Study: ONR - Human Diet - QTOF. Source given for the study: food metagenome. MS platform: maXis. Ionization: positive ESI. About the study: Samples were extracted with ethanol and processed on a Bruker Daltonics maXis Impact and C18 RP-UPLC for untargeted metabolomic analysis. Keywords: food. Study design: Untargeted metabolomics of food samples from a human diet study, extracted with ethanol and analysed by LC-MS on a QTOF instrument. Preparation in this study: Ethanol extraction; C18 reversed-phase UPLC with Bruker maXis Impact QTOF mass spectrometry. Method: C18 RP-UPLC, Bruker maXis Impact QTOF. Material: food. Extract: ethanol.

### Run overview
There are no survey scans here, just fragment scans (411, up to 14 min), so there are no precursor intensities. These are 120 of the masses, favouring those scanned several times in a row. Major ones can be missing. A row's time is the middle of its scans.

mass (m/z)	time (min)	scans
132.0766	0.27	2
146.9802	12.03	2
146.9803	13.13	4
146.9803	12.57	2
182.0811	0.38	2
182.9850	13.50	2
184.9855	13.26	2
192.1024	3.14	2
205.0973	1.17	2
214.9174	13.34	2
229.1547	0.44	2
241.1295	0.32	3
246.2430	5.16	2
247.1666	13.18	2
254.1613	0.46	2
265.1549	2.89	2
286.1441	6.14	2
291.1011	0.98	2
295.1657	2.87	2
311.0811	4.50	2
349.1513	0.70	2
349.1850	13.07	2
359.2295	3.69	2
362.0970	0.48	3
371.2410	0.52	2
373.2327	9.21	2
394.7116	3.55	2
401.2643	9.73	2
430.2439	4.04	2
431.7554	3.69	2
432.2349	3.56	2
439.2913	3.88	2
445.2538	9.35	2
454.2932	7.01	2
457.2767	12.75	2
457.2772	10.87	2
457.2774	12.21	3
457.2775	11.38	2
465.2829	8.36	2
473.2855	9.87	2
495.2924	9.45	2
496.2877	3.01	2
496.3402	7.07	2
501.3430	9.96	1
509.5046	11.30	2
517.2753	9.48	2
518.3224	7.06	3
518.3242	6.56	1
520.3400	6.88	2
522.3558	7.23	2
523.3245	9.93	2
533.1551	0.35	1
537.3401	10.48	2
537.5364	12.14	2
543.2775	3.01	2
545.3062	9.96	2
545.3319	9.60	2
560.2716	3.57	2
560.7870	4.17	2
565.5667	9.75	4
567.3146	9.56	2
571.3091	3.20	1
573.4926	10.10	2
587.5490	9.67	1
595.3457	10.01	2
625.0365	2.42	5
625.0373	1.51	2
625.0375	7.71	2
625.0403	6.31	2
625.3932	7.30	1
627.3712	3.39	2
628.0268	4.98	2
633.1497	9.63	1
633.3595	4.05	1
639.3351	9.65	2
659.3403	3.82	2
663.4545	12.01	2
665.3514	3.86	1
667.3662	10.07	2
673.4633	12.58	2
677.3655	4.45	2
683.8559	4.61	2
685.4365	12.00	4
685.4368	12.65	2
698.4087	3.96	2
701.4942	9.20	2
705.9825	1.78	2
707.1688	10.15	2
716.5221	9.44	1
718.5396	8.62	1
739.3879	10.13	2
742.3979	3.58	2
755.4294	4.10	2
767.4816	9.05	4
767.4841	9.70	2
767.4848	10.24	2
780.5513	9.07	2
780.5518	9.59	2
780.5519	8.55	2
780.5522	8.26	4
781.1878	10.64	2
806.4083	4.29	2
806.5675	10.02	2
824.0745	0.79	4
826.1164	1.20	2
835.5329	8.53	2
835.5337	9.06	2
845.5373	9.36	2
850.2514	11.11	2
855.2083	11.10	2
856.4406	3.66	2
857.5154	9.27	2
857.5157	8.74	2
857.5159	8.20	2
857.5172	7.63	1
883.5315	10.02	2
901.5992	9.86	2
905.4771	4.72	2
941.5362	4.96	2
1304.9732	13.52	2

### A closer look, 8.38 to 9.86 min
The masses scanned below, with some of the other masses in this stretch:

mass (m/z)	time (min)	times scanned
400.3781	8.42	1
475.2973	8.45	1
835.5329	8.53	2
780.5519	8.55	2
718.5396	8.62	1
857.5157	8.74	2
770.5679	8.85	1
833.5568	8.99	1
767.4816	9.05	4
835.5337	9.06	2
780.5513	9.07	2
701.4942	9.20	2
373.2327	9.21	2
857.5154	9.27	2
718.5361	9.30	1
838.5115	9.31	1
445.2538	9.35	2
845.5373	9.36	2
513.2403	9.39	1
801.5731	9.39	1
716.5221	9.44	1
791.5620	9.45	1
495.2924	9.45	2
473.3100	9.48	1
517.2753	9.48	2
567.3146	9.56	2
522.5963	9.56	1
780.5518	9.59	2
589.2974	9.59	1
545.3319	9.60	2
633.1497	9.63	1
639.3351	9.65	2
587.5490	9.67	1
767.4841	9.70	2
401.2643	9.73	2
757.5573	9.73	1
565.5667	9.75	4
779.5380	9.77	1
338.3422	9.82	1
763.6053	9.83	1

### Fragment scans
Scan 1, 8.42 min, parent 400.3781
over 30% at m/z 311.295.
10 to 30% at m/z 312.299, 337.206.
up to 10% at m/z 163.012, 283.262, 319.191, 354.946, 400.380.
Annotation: Tentative composition C24H50NO3+. A better scan would help confirm this.
Peaks:
- 400.380 C24H50NO3+ (precursor)
- 311.295 C20H39O2+
Chance of each structure for C24H50NO3 [M]+:
- 2-hydroxyethyl-dimethyl-(2-octadecanoyloxyethyl)azanium, CCCCCCCCCCCCCCCCCC(=O)OCC[N+](C)(C)CCO: 0.34
- something else: 0.66

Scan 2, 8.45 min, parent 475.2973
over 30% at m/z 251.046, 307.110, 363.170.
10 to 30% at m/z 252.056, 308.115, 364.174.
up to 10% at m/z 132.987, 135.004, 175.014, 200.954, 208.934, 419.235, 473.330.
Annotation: C28H44O4P+; most likely C28H43O4P as [M+H]+. No structure assigned. Likely class: Organic phosphoric acids and derivatives.
Peaks:
- 419.235 C24H36O4P+
- 307.110 C16H20O4P+
- 251.046 C12H12O4P+

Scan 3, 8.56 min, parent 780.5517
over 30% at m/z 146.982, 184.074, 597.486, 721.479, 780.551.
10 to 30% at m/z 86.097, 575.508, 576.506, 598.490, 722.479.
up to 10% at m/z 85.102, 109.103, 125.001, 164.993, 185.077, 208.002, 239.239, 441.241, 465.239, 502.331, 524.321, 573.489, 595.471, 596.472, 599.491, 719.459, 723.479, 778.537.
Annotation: Tentative composition C42H80NNaO8P+.
Peaks:
- 780.551 C42H80NNaO8P+ (precursor)
- 721.479 C39H71NaO8P+
- 575.508 C40H65NO+•
- 146.982 C2H5NaO4P+

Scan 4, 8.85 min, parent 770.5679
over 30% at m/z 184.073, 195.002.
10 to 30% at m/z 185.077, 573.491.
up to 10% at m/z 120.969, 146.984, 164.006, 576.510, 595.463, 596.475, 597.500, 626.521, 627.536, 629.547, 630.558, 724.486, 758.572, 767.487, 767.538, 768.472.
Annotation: The ion is C43H81NO8P+.
Peaks:
- 630.558 C37H77NO4P+
- 627.536 C41H71O4+
- 597.500 C36H70O4P+
- 576.510 C33H71NO4P+
- 184.073 C5H15NO4P+
- 146.984 C4H4O4P+
- 120.969 C2H2O4P+

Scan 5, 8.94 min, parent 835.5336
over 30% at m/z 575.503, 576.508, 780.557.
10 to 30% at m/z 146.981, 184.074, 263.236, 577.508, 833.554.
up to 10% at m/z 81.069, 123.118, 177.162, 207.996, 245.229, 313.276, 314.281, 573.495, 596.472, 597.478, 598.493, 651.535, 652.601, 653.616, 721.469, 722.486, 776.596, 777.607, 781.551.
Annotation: Probably PI 34:2, C43H79O13P, as [M+H]+.
Peaks:
- 651.535 C36H76O7P+
- 575.503 C37H67O4+
- 263.236 C18H31O+
- 123.118 C9H15+
- 81.069 C6H9+

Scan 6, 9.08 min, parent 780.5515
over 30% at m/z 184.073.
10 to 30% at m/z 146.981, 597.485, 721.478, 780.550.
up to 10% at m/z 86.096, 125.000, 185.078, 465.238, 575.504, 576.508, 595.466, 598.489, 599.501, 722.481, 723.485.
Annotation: Tentative composition C42H80NNaO8P+. Likely class: Glycerophospholipids.
Peaks:
- 780.550 C42H80NNaO8P+ (precursor)
- 721.478 C39H71NaO8P+
- 146.981 C2H5NaO4P+
- 86.096 C5H12N+

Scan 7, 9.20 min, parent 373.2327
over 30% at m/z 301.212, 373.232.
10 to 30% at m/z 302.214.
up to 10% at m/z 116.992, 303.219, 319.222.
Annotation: Candidate ion formulas, none certain: C18H33N2O6+ 0.16. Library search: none.

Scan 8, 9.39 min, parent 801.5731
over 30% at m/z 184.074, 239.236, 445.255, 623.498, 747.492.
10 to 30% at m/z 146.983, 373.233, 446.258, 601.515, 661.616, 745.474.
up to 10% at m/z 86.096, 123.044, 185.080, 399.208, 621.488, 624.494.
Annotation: C43H82N2O9P+; most likely C43H78NO9P as [M+NH4]+. No structure assigned.
Peaks:
- 624.494 C33H71NO7P+
- 601.515 C34H69N2O6+
- 239.236 C16H31O+
- 184.074 C5H15NO4P+
- 123.044 C7H7O2+
- 86.096 C5H12N+

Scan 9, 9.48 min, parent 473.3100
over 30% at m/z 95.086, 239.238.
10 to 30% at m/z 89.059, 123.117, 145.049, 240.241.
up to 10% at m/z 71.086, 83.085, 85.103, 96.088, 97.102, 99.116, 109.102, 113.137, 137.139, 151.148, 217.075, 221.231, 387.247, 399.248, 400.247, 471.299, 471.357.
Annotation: Small ions: 123.117 C9H15+, 109.102 C8H13+, 95.086 C7H11+, 89.059 C4H9O2+, 71.086 C5H11+. Candidate ion formulas, none certain: C25H45O8+ 0.37. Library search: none.

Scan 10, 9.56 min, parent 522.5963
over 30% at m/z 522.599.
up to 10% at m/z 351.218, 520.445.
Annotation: Tentative composition C36H76N+. A better scan would help confirm this.

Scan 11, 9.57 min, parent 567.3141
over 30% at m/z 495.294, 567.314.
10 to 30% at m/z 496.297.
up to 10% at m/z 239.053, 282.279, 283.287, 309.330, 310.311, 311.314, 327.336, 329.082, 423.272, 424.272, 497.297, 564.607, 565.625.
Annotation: Tentative composition C28H48NaO10+. This ion alone may not settle the call.
Peaks:
- 567.314 C28H48NaO10+ (precursor)
- 423.272 C22H40NaO6+

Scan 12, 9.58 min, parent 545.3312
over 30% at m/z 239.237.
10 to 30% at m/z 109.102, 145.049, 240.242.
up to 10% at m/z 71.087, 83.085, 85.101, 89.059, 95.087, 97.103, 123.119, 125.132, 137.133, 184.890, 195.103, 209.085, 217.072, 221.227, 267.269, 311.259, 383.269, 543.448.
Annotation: Tentative composition C28H49O10+.
Peaks:
- 311.259 C19H35O3+
- 267.269 C18H35O+
- 239.237 C16H31O+
- 221.227 C16H29+
- 145.049 C6H9O4+
- 109.102 C8H13+
- 85.101 C6H13+
- 83.085 C6H11+
Chance of each structure for C28H48O10 [M+H]+:
- CCCCCCCCCCCCCCCC(=O)OC(C)C(=O)OC(C)C(=O)OC(C)C(=O)OC(C)C(=O)O (in silico): 0.13
- something else: 0.87

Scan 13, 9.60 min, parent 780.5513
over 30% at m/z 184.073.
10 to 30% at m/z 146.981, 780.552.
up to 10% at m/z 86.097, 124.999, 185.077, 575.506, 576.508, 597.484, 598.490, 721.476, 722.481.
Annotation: Tentative composition C42H80NNaO8P+. Likely class: Glycerophospholipids.
Peaks:
- 780.552 C42H80NNaO8P+ (precursor)
- 721.476 C39H71NaO8P+
- 146.981 C2H5NaO4P+

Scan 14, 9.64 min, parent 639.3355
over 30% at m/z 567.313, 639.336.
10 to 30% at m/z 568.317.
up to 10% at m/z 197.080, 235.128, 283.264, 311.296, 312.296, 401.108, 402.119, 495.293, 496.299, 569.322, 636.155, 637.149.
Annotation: Tentatively CCCCCCCCCCCCCCCCCC(=O)OCC(COC(=O)C(OC(C)=O)C(OC(C)=O)C(=O)O)OC(C)=O or a related isomer (C31H52O12, [M+Na]+). A better scan would help confirm this.
Peaks:
- 639.336 C31H52NaO12+ (precursor)
- 567.313 C28H48NaO10+
- 283.264 C18H35O2+
- 197.080 C10H13O4+

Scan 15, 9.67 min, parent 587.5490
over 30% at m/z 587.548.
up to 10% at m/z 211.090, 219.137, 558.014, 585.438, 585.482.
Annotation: The ion is C36H72N2NaO2+. This ion alone may not settle the call.

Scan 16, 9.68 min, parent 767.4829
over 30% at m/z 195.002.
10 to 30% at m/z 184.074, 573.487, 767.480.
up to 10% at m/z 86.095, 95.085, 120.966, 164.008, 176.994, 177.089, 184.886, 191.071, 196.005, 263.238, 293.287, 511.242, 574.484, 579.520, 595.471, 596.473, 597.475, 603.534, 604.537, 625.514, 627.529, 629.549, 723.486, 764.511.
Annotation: Tentative composition C40H73NaO10P+.
Peaks:
- 767.480 C40H73NaO10P+ (precursor)
- 625.514 C39H70NaO4+
- 195.002 C3H9NaO6P+

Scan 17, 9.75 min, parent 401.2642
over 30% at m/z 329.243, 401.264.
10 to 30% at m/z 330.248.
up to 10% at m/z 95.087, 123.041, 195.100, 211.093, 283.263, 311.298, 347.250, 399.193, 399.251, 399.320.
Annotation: Candidate ion formulas, none certain: C20H37N2O6+ 0.20. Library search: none.

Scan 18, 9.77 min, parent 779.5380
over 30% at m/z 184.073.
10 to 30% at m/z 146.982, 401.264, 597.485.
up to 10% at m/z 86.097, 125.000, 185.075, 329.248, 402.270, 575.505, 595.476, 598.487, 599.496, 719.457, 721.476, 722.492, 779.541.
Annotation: Tentatively the lipid PC 36:6 (C44H76NO8P, [M+H]+). The selected precursor is its M+1 isotope peak.

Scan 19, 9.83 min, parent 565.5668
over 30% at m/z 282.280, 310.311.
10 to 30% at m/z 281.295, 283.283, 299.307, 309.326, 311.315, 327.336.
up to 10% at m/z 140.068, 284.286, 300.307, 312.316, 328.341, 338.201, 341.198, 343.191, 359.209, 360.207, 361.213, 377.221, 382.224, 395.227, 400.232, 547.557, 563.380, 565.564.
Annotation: Tentative composition C36H73N2O2+. This spectrum alone may not be enough to confirm it.
Peaks:
- 565.564 C36H73N2O2+ (precursor)
- 327.336 C20H43N2O+
- 310.311 C20H40NO+
- 309.326 C20H41N2+
- 282.280 C18H36NO+
- 281.295 C18H37N2+
Chance of each structure for C36H72N2O2 [M+H]+:
- N-[2-(hexadecanoylamino)ethyl]octadecanamide, CCCCCCCCCCCCCCCCCC(=O)NCCNC(=O)CCCCCCCCCCCCCCC: 0.11
- CCCCCCCCCCCCCCCC(=O)NCCN(CC)C(=O)CCCCCCCCCCCCCCC (in silico): 0.05
- something else: 0.84

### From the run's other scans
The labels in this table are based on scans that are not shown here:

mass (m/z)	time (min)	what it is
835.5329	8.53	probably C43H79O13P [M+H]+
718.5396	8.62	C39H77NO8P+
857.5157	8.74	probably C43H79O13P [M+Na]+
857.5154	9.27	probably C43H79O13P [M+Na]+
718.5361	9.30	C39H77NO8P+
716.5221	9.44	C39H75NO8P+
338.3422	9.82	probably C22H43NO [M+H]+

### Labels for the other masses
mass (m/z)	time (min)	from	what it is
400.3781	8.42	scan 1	tentatively C24H50NO3+
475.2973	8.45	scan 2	probably C28H43O4P [M+H]+
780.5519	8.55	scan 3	tentatively C42H80NNaO8P+
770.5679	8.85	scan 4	C43H81NO8P+
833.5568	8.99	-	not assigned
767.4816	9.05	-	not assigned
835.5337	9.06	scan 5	likely PI 34:2, C43H79O13P [M+H]+
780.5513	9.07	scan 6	tentatively C42H80NNaO8P+
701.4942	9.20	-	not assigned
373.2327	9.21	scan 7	not assigned
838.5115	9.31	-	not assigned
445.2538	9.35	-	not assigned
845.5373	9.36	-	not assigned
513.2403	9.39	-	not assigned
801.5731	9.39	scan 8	probably C43H78NO9P [M+NH4]+
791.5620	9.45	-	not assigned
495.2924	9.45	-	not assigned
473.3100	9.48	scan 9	not assigned
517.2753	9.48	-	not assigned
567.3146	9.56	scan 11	tentatively C28H48NaO10+
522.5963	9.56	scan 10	tentatively C36H76N+
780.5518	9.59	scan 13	tentatively C42H80NNaO8P+
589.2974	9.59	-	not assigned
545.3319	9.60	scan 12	tentatively C28H49O10+
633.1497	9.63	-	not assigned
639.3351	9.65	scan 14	tentatively CCCCCCCCCCCCCCCCCC(=O)OCC(COC(=O)C(OC(C)=O)C(OC(C)=O)C(=O)O)OC(C)=O or an isomer, C31H52O12 [M+Na]+
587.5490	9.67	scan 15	probably C36H72N2NaO2+
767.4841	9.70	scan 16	tentatively C40H73NaO10P+
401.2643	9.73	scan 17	not assigned
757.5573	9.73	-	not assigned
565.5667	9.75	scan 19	tentatively C36H73N2O2+
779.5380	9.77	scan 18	perhaps an isotope peak of C44H77NO8P+
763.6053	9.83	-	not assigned